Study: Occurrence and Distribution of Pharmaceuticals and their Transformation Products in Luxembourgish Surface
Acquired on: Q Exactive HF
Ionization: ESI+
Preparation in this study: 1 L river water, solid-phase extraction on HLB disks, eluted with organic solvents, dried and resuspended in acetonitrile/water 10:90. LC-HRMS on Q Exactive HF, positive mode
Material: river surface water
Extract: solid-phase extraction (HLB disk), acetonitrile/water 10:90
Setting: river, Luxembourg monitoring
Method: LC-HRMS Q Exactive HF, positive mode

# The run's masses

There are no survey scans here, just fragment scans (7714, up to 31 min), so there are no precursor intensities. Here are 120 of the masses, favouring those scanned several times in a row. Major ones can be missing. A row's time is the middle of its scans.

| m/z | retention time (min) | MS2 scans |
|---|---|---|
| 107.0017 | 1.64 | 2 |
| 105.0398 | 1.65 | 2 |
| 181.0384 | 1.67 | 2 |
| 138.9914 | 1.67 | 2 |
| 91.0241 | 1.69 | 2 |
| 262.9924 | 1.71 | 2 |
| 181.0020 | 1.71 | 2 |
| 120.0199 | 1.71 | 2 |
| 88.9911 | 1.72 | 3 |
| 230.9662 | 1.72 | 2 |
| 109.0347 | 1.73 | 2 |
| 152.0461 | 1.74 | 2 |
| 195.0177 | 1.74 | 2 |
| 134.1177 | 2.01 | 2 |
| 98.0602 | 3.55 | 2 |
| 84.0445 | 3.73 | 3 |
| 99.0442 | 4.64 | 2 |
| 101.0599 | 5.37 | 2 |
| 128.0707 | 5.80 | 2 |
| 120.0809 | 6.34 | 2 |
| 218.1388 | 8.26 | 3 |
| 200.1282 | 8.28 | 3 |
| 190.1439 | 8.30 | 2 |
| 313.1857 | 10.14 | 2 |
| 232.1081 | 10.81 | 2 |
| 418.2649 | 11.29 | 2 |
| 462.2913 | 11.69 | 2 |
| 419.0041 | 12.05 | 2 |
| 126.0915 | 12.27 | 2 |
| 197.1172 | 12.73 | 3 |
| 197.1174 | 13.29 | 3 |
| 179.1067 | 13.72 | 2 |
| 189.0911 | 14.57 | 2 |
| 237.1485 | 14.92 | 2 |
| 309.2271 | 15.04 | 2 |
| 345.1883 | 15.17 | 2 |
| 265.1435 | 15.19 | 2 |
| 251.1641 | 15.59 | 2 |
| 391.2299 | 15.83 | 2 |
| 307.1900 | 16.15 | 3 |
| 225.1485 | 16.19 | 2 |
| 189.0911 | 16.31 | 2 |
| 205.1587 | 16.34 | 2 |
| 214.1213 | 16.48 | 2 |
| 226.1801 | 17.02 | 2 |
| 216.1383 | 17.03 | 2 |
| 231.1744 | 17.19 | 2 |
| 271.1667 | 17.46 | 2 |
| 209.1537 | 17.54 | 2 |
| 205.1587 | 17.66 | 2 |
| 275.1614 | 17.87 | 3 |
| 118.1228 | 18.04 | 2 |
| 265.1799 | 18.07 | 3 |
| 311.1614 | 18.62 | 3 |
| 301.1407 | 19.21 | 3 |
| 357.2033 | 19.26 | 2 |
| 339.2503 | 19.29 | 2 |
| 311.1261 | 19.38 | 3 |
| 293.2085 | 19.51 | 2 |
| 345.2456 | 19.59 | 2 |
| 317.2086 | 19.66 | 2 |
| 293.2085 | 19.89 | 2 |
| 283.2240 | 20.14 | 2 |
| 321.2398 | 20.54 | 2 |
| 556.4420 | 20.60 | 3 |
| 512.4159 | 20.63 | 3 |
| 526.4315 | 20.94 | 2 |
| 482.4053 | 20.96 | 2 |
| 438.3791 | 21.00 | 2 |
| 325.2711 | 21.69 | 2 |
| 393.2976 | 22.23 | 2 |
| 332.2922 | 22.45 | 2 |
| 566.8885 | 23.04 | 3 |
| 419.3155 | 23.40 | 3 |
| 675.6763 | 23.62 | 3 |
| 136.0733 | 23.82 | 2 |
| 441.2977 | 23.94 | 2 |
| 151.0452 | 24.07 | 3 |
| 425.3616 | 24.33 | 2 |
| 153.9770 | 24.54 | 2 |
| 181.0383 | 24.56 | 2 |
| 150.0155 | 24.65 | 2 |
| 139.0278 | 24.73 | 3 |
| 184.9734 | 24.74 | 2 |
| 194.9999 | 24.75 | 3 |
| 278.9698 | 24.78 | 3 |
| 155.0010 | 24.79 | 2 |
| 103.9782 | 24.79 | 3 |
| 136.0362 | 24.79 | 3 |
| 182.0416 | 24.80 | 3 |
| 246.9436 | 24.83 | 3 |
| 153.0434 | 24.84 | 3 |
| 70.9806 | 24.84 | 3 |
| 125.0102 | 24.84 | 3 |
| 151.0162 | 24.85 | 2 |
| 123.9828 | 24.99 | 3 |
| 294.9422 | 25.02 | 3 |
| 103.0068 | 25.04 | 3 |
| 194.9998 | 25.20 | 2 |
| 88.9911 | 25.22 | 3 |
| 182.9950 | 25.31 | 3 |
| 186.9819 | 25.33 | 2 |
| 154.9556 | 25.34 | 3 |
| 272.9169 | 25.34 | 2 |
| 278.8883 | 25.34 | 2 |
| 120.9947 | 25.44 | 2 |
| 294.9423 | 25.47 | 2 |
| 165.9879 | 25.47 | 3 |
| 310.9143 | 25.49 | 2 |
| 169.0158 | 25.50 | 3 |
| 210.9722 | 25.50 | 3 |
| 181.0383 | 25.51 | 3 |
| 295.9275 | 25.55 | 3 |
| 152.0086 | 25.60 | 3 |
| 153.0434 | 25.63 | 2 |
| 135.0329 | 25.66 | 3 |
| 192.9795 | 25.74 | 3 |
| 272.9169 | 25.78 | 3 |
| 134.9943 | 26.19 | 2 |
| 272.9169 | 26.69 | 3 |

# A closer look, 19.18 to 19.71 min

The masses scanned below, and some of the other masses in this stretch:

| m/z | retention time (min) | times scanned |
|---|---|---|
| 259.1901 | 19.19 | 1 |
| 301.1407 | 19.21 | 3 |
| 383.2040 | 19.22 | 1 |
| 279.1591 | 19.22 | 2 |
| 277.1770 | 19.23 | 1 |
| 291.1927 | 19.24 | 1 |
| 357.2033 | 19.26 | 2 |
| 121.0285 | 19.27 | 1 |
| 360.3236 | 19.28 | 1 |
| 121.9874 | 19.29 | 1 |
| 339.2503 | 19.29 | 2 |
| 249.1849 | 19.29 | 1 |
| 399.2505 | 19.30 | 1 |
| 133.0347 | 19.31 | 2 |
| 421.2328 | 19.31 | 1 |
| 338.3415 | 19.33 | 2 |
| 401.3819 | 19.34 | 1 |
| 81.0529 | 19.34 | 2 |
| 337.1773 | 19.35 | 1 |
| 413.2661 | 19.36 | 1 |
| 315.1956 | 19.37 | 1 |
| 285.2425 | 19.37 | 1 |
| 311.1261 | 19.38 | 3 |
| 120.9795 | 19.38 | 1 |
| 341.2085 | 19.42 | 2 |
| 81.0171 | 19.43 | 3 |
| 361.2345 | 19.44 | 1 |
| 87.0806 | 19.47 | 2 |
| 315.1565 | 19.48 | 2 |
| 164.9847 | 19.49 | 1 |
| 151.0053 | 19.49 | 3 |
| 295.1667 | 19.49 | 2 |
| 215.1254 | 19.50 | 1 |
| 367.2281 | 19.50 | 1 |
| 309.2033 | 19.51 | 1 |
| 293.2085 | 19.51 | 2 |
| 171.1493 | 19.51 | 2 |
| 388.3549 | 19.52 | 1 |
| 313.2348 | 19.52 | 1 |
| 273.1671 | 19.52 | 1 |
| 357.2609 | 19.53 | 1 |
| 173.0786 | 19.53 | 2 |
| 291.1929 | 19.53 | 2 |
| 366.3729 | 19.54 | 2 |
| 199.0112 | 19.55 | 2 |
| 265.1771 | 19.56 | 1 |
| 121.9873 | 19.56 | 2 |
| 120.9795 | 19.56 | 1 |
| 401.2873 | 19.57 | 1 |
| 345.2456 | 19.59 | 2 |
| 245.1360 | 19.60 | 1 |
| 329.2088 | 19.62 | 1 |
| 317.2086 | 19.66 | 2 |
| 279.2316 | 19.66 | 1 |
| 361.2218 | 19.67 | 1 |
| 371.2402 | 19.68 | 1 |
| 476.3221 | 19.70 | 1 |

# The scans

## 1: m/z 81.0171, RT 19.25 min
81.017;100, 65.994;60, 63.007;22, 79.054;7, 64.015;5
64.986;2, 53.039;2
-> Mass differences fit H2O to 63.007. No formula scored well. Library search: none.

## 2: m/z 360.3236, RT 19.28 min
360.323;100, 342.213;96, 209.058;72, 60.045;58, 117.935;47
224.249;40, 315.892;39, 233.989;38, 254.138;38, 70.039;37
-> Ion formula C22H43NNaO+; adduct and structure open. This ion alone may not settle the call.

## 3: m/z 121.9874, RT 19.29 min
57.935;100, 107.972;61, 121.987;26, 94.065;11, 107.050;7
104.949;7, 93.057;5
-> Likely inorganic or metal-containing ion. Estimated probability 0.80.

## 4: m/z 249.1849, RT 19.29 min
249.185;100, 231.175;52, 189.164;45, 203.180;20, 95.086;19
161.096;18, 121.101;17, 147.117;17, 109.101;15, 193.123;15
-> Assigned product ions: 231.175 C16H23O+, 203.180 C15H23+, 189.164 C14H21+, 95.086 C7H11+. Ion formula C16H25O2+; adduct and structure open. Estimated probability 1.00.

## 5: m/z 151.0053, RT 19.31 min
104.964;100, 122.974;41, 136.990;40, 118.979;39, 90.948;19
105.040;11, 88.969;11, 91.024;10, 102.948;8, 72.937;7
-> Reads as iron adduct ion (FeC3H11O3+). Estimated probability 0.97.

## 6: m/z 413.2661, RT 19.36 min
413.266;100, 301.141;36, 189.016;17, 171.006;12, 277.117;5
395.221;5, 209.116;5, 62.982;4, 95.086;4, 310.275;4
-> Fragment formulas: 301.141 C16H22NaO4+, 209.116 C10H18NaO3+, 189.016 C8H6NaO4+, 95.086 C7H11+. Tentatively Diisooctyl phthalate, CC(C)CCCCCOC(=O)c1ccccc1C(=O)OCCCCCC(C)C or a related isomer (C24H38O4, [M+Na]+). Estimated probability 0.56. Class: Benzene and substituted derivatives.

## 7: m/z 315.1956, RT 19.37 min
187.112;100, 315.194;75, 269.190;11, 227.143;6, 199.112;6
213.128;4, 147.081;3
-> Fragments: 269.190 C19H25O+, 227.143 C16H19O+, 199.112 C14H15O+, 187.112 C13H15O+. Level 2: 1,4a-dimethyl-9-oxo-7-propan-2-yl-3,4,10,10a-tetrahydro-2H-phenanthrene-1-carboxylic acid | C20H26O3 | [M+H]+ | CC(C)c1ccc2c(c1)C(=O)CC1C(C)(C(=O)O)CCCC21C. Belongs to Prenol lipids.

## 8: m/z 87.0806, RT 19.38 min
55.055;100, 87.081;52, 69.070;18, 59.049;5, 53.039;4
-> Peaks explained: 69.070 C5H9+, 59.049 C3H7O+, 55.055 C4H7+, 53.039 C4H5+. C5H11O+; most likely C5H10O as [M+H]+. No structure assigned. Estimated probability 1.00. Class: Organooxygen compounds.
Chance of each structure for C5H10O [M+H]+:
  6% Pentanal, CCCCC=O
  5% 2-Pentanone, CCCC(C)=O
  5% Isovaleraldehyde, CC(C)CC=O
  84% none of these

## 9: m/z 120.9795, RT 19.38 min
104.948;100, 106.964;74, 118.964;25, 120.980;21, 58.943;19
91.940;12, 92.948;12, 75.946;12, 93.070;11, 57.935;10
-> Likely inorganic or metal-containing ion. Estimated probability 0.80.

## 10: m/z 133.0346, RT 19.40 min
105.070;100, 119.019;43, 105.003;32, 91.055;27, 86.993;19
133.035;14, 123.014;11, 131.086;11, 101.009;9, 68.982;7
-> Reads as magnesium adduct ion (MgC3H9O4+). Estimated probability 0.83.

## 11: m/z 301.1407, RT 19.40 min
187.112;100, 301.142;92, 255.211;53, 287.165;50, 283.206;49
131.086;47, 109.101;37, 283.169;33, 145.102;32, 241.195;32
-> Ion formula probably C16H22NaO4+. May be an in-source fragment. Estimated probability 0.59.

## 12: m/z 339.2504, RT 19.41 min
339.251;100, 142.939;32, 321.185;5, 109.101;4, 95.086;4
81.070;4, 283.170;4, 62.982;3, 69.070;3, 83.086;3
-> Ion formula probably C18H36NaO4+.

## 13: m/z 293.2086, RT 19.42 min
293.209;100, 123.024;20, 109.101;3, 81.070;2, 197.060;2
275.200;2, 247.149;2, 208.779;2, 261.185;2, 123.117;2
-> Ion formula probably C16H30NaO3+. This ion alone may not settle the call.

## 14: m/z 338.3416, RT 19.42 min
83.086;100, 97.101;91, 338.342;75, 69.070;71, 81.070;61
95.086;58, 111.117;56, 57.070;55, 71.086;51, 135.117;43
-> Fragment formulas: 97.101 C7H13+, 83.086 C6H11+, 81.070 C6H9+, 69.070 C5H9+. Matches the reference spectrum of FA 22:1 amide: C22H43NO, ion [M+H]+. Class: fatty acid amide.

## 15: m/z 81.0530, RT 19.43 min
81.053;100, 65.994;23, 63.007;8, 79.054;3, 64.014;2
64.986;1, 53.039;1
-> Ion formula probably C5H6N+. The selected precursor is its M+1 isotope peak.

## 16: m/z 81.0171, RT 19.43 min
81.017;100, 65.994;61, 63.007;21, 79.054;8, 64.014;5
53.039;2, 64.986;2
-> Mass differences fit H2O to 63.007. No formula scored well. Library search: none.

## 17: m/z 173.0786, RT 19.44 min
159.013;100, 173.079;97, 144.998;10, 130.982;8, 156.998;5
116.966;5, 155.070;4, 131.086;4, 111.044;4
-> Ion formula probably C6H14NaO4+. This ion alone may not settle the call.

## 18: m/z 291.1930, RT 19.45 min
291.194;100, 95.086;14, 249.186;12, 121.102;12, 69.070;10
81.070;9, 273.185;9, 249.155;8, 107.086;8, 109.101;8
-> Low-mass fragments fit 121.102 C9H13+, 107.086 C8H11+, 95.086 C7H11+, 81.070 C6H9+, 69.070 C5H9+. Tentative formulas, best first: C16H28NaO3+, score 0.12. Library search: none.

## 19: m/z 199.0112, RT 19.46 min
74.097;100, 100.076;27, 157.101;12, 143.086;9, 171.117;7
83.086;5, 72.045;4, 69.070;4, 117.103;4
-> Reads as nickel adduct ion (NiC4H13O5+). A better scan would help confirm this. Estimated probability 0.72.

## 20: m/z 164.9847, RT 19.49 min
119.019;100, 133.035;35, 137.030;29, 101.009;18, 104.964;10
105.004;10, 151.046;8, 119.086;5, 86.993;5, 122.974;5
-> Mass differences fit C2H4O2 to 104.964. No formula scored well. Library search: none.

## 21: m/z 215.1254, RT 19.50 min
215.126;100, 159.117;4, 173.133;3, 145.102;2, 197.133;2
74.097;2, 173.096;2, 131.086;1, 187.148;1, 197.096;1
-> Low-mass fragments fit 74.097 C4H12N+. No formula scored well. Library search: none.

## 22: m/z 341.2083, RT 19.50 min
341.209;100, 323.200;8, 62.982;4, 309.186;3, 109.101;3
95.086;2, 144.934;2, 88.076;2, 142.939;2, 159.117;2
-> Fragments: 323.200 C20H28NaO2+, 159.117 C12H15+, 109.101 C8H13+, 95.086 C7H11+. Ion formula probably C20H30NaO3+. Estimated probability 0.59.
Chance of each structure for C20H30O3 [M+Na]+:
  10% Phomactin E, CC1=CCCC2(C)OC2C(=O)C2=CCC(C)C(C)(CC1)C2(C)O
  90% none of these

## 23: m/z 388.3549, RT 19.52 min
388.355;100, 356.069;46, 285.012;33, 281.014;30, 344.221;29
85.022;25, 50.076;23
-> Ion formula C24H47NNaO+; adduct and structure open. This ion alone may not settle the call.

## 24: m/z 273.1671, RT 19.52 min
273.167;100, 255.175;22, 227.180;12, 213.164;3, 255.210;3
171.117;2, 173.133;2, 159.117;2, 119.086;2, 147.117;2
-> Low-mass fragments fit 173.133 C13H17+, 171.117 C13H15+, 159.117 C12H15+, 147.117 C11H15+, 119.086 C9H11+. No formula scored well. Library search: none.

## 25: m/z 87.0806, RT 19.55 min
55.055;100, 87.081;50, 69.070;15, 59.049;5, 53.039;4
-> C5H11O+; most likely C5H10O as [M+H]+. No structure assigned. Estimated probability 1.00. Class: Organooxygen compounds.
Chance of each structure for C5H10O [M+H]+:
  6% Pentanal, CCCCC=O
  5% 2-Pentanone, CCCC(C)=O
  5% Isovaleraldehyde, CC(C)CC=O
  84% none of these

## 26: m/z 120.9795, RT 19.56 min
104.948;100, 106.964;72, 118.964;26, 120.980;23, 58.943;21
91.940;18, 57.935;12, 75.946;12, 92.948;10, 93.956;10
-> Likely inorganic or metal-containing ion. Estimated probability 0.80.

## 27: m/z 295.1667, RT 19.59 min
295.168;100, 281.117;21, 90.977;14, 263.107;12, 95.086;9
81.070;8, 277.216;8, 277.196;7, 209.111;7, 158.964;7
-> Ion formula probably C18H24NaO2+. This ion alone may not settle the call.

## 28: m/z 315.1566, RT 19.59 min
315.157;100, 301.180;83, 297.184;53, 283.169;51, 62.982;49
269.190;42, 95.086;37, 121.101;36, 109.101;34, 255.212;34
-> C17H24NaO4+; most likely C17H24O4 as [M+Na]+. No structure assigned. A better scan would help confirm this. Estimated probability 0.88.

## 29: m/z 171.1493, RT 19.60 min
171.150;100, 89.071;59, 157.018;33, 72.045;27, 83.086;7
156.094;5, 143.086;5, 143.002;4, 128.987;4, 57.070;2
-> Peaks explained: 89.071 C3H9N2O+, 83.086 C6H11+, 72.045 C3H6NO+, 57.070 C4H9+. [M+H]+ of C9H18N2O; best candidate, uncertain: 3-Cyclohexyl-1,1-dimethylurea, CN(C)C(=O)NC1CCCCC1. Estimated probability 0.51.
Chance of each structure for C9H18N2O [M+H]+:
  51% 3-Cyclohexyl-1,1-dimethylurea, CN(C)C(=O)NC1CCCCC1
  49% none of these

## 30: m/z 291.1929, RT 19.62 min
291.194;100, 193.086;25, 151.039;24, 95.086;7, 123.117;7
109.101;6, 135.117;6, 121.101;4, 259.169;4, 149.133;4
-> Ion formula probably C16H28NaO3+. This ion alone may not settle the call.

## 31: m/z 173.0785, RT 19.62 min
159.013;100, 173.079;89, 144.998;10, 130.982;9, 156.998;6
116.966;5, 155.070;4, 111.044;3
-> Ion formula probably C6H14NaO4+. This ion alone may not settle the call.

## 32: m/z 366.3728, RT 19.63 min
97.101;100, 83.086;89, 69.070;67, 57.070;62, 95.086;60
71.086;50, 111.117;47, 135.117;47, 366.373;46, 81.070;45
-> Peaks explained: 97.101 C7H13+, 95.086 C7H11+, 83.086 C6H11+, 71.086 C5H11+, 69.070 C5H9+, 57.070 C4H9+. C24H48NO+; most likely C24H47NO as [M+H]+. No structure assigned. Estimated probability 0.95. Class: Fatty Acyls.

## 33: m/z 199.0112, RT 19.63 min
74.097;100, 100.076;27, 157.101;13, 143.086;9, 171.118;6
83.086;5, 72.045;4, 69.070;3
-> Reads as nickel adduct ion (NiC4H13O5+). A better scan would help confirm this. Estimated probability 0.72.

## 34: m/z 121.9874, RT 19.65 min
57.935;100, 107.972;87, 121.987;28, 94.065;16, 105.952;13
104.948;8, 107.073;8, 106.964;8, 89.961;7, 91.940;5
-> Likely inorganic or metal-containing ion. Estimated probability 0.80.

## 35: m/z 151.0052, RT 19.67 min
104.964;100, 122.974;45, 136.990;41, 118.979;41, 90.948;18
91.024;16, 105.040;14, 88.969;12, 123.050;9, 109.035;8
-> Reads as iron adduct ion (FeC3H11O3+). Estimated probability 0.97.

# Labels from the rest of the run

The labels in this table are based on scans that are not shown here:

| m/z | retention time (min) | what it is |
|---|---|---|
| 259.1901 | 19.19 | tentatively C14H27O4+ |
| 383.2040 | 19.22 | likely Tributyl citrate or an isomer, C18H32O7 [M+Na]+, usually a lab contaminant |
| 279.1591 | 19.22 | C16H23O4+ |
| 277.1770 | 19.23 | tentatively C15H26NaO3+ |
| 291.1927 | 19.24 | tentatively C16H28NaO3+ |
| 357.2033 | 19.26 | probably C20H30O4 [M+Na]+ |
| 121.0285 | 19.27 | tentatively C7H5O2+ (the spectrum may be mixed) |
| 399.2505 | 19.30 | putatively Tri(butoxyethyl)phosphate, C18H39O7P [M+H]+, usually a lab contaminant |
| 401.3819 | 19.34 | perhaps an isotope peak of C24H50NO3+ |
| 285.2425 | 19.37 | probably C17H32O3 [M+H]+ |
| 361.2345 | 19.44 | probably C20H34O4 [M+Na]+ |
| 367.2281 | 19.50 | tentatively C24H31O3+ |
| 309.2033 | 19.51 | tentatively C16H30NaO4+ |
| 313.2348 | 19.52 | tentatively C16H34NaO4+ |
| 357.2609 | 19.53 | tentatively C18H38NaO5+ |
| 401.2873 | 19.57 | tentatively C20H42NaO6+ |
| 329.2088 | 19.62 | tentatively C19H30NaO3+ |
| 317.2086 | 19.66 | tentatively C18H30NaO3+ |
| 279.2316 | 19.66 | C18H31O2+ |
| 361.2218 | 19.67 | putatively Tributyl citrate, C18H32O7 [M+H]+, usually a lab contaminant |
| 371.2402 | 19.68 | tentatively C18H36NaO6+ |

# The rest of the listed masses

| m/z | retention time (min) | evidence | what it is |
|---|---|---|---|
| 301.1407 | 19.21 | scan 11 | tentatively C16H22NaO4+ |
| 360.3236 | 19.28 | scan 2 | probably C22H43NNaO+ |
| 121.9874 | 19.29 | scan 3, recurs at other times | probably an inorganic or metal-containing ion (perhaps background, or a peak's tail) |
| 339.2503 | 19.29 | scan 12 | tentatively C18H36NaO4+ |
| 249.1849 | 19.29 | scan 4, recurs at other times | C16H25O2+ (perhaps background, or a peak's tail) |
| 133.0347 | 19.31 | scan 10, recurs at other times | probably a magnesium adduct ion (perhaps background, or a peak's tail) |
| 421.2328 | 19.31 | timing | probably [M+Na]+ of the molecule that gives 399.2505 (putatively Tri(butoxyethyl)phosphate), usually a lab contaminant |
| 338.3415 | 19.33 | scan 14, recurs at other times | putatively FA 22:1 amide, C22H43NO [M+H]+, usually a lab contaminant (perhaps background, or a peak's tail) |
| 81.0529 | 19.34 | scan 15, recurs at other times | perhaps an isotope peak of C5H6N+ (perhaps background, or a peak's tail) |
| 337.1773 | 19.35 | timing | probably [M+Na]+ of the molecule that gives 315.1956 (C20H26O3) |
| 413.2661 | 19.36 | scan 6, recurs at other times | tentatively Diisooctyl phthalate or an isomer, C24H38O4 [M+Na]+, usually a lab contaminant (perhaps background, or a peak's tail) |
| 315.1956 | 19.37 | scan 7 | putatively 1,4a-dimethyl-9-oxo-7-propan-2-yl-3,4,10,10a-tetrahydro-2H-phenanthrene-1-carboxylic acid, C20H26O3 [M+H]+ |
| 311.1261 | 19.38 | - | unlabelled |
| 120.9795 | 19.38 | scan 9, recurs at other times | probably an inorganic or metal-containing ion (perhaps background, or a peak's tail) |
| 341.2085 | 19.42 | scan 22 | tentatively C20H30NaO3+ |
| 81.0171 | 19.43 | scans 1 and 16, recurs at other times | unlabelled (perhaps background, or a peak's tail) |
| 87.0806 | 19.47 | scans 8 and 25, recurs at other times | probably C5H10O [M+H]+ (perhaps background, or a peak's tail) |
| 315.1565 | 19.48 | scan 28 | probably C17H24O4 [M+Na]+ |
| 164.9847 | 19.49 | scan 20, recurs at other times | unlabelled (perhaps background, or a peak's tail) |
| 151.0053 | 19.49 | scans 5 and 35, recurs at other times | probably an iron adduct ion (perhaps background, or a peak's tail) |
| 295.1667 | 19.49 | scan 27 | tentatively C18H24NaO2+ |
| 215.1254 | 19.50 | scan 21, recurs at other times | unlabelled (perhaps background, or a peak's tail) |
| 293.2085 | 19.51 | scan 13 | tentatively C16H30NaO3+ |
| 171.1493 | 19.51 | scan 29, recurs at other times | tentatively 3-Cyclohexyl-1,1-dimethylurea, C9H18N2O [M+H]+ (perhaps background, or a peak's tail) |
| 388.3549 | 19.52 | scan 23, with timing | probably [M+Na]+ of the molecule that gives 366.3729 (C24H47NO) |
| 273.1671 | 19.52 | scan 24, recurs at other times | unlabelled (perhaps background, or a peak's tail) |
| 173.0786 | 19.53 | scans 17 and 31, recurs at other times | tentatively C6H14NaO4+ (perhaps background, or a peak's tail) |
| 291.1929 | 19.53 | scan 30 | tentatively C16H28NaO3+ |
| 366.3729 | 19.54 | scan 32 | probably C24H47NO [M+H]+ |
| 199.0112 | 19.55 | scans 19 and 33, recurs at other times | probably a nickel adduct ion (perhaps background, or a peak's tail) |
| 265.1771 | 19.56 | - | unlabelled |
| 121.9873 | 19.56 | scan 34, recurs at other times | probably an inorganic or metal-containing ion (perhaps background, or a peak's tail) |
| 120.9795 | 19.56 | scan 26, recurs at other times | probably an inorganic or metal-containing ion (perhaps background, or a peak's tail) |
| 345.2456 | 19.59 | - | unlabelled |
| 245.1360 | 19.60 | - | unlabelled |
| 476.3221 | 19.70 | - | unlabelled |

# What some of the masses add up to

- At 19.30 min, 2 masses probably come from one molecule, putatively Tri(butoxyethyl)phosphate (C18H39O7P), usually a lab contaminant: 399.2505 [M+H]+ and 421.2328 [M+Na]+.
- At 19.37 min, 2 masses probably come from one molecule, putatively 1,4a-dimethyl-9-oxo-7-propan-2-yl-3,4,10,10a-tetrahydro-2H-phenanthrene-1-carboxylic acid (C20H26O3): 315.1956 [M+H]+ and 337.1773 [M+Na]+.
- At 19.54 min, 2 masses probably come from one molecule, C24H47NO: 366.3729 [M+H]+ and 388.3549 [M+Na]+.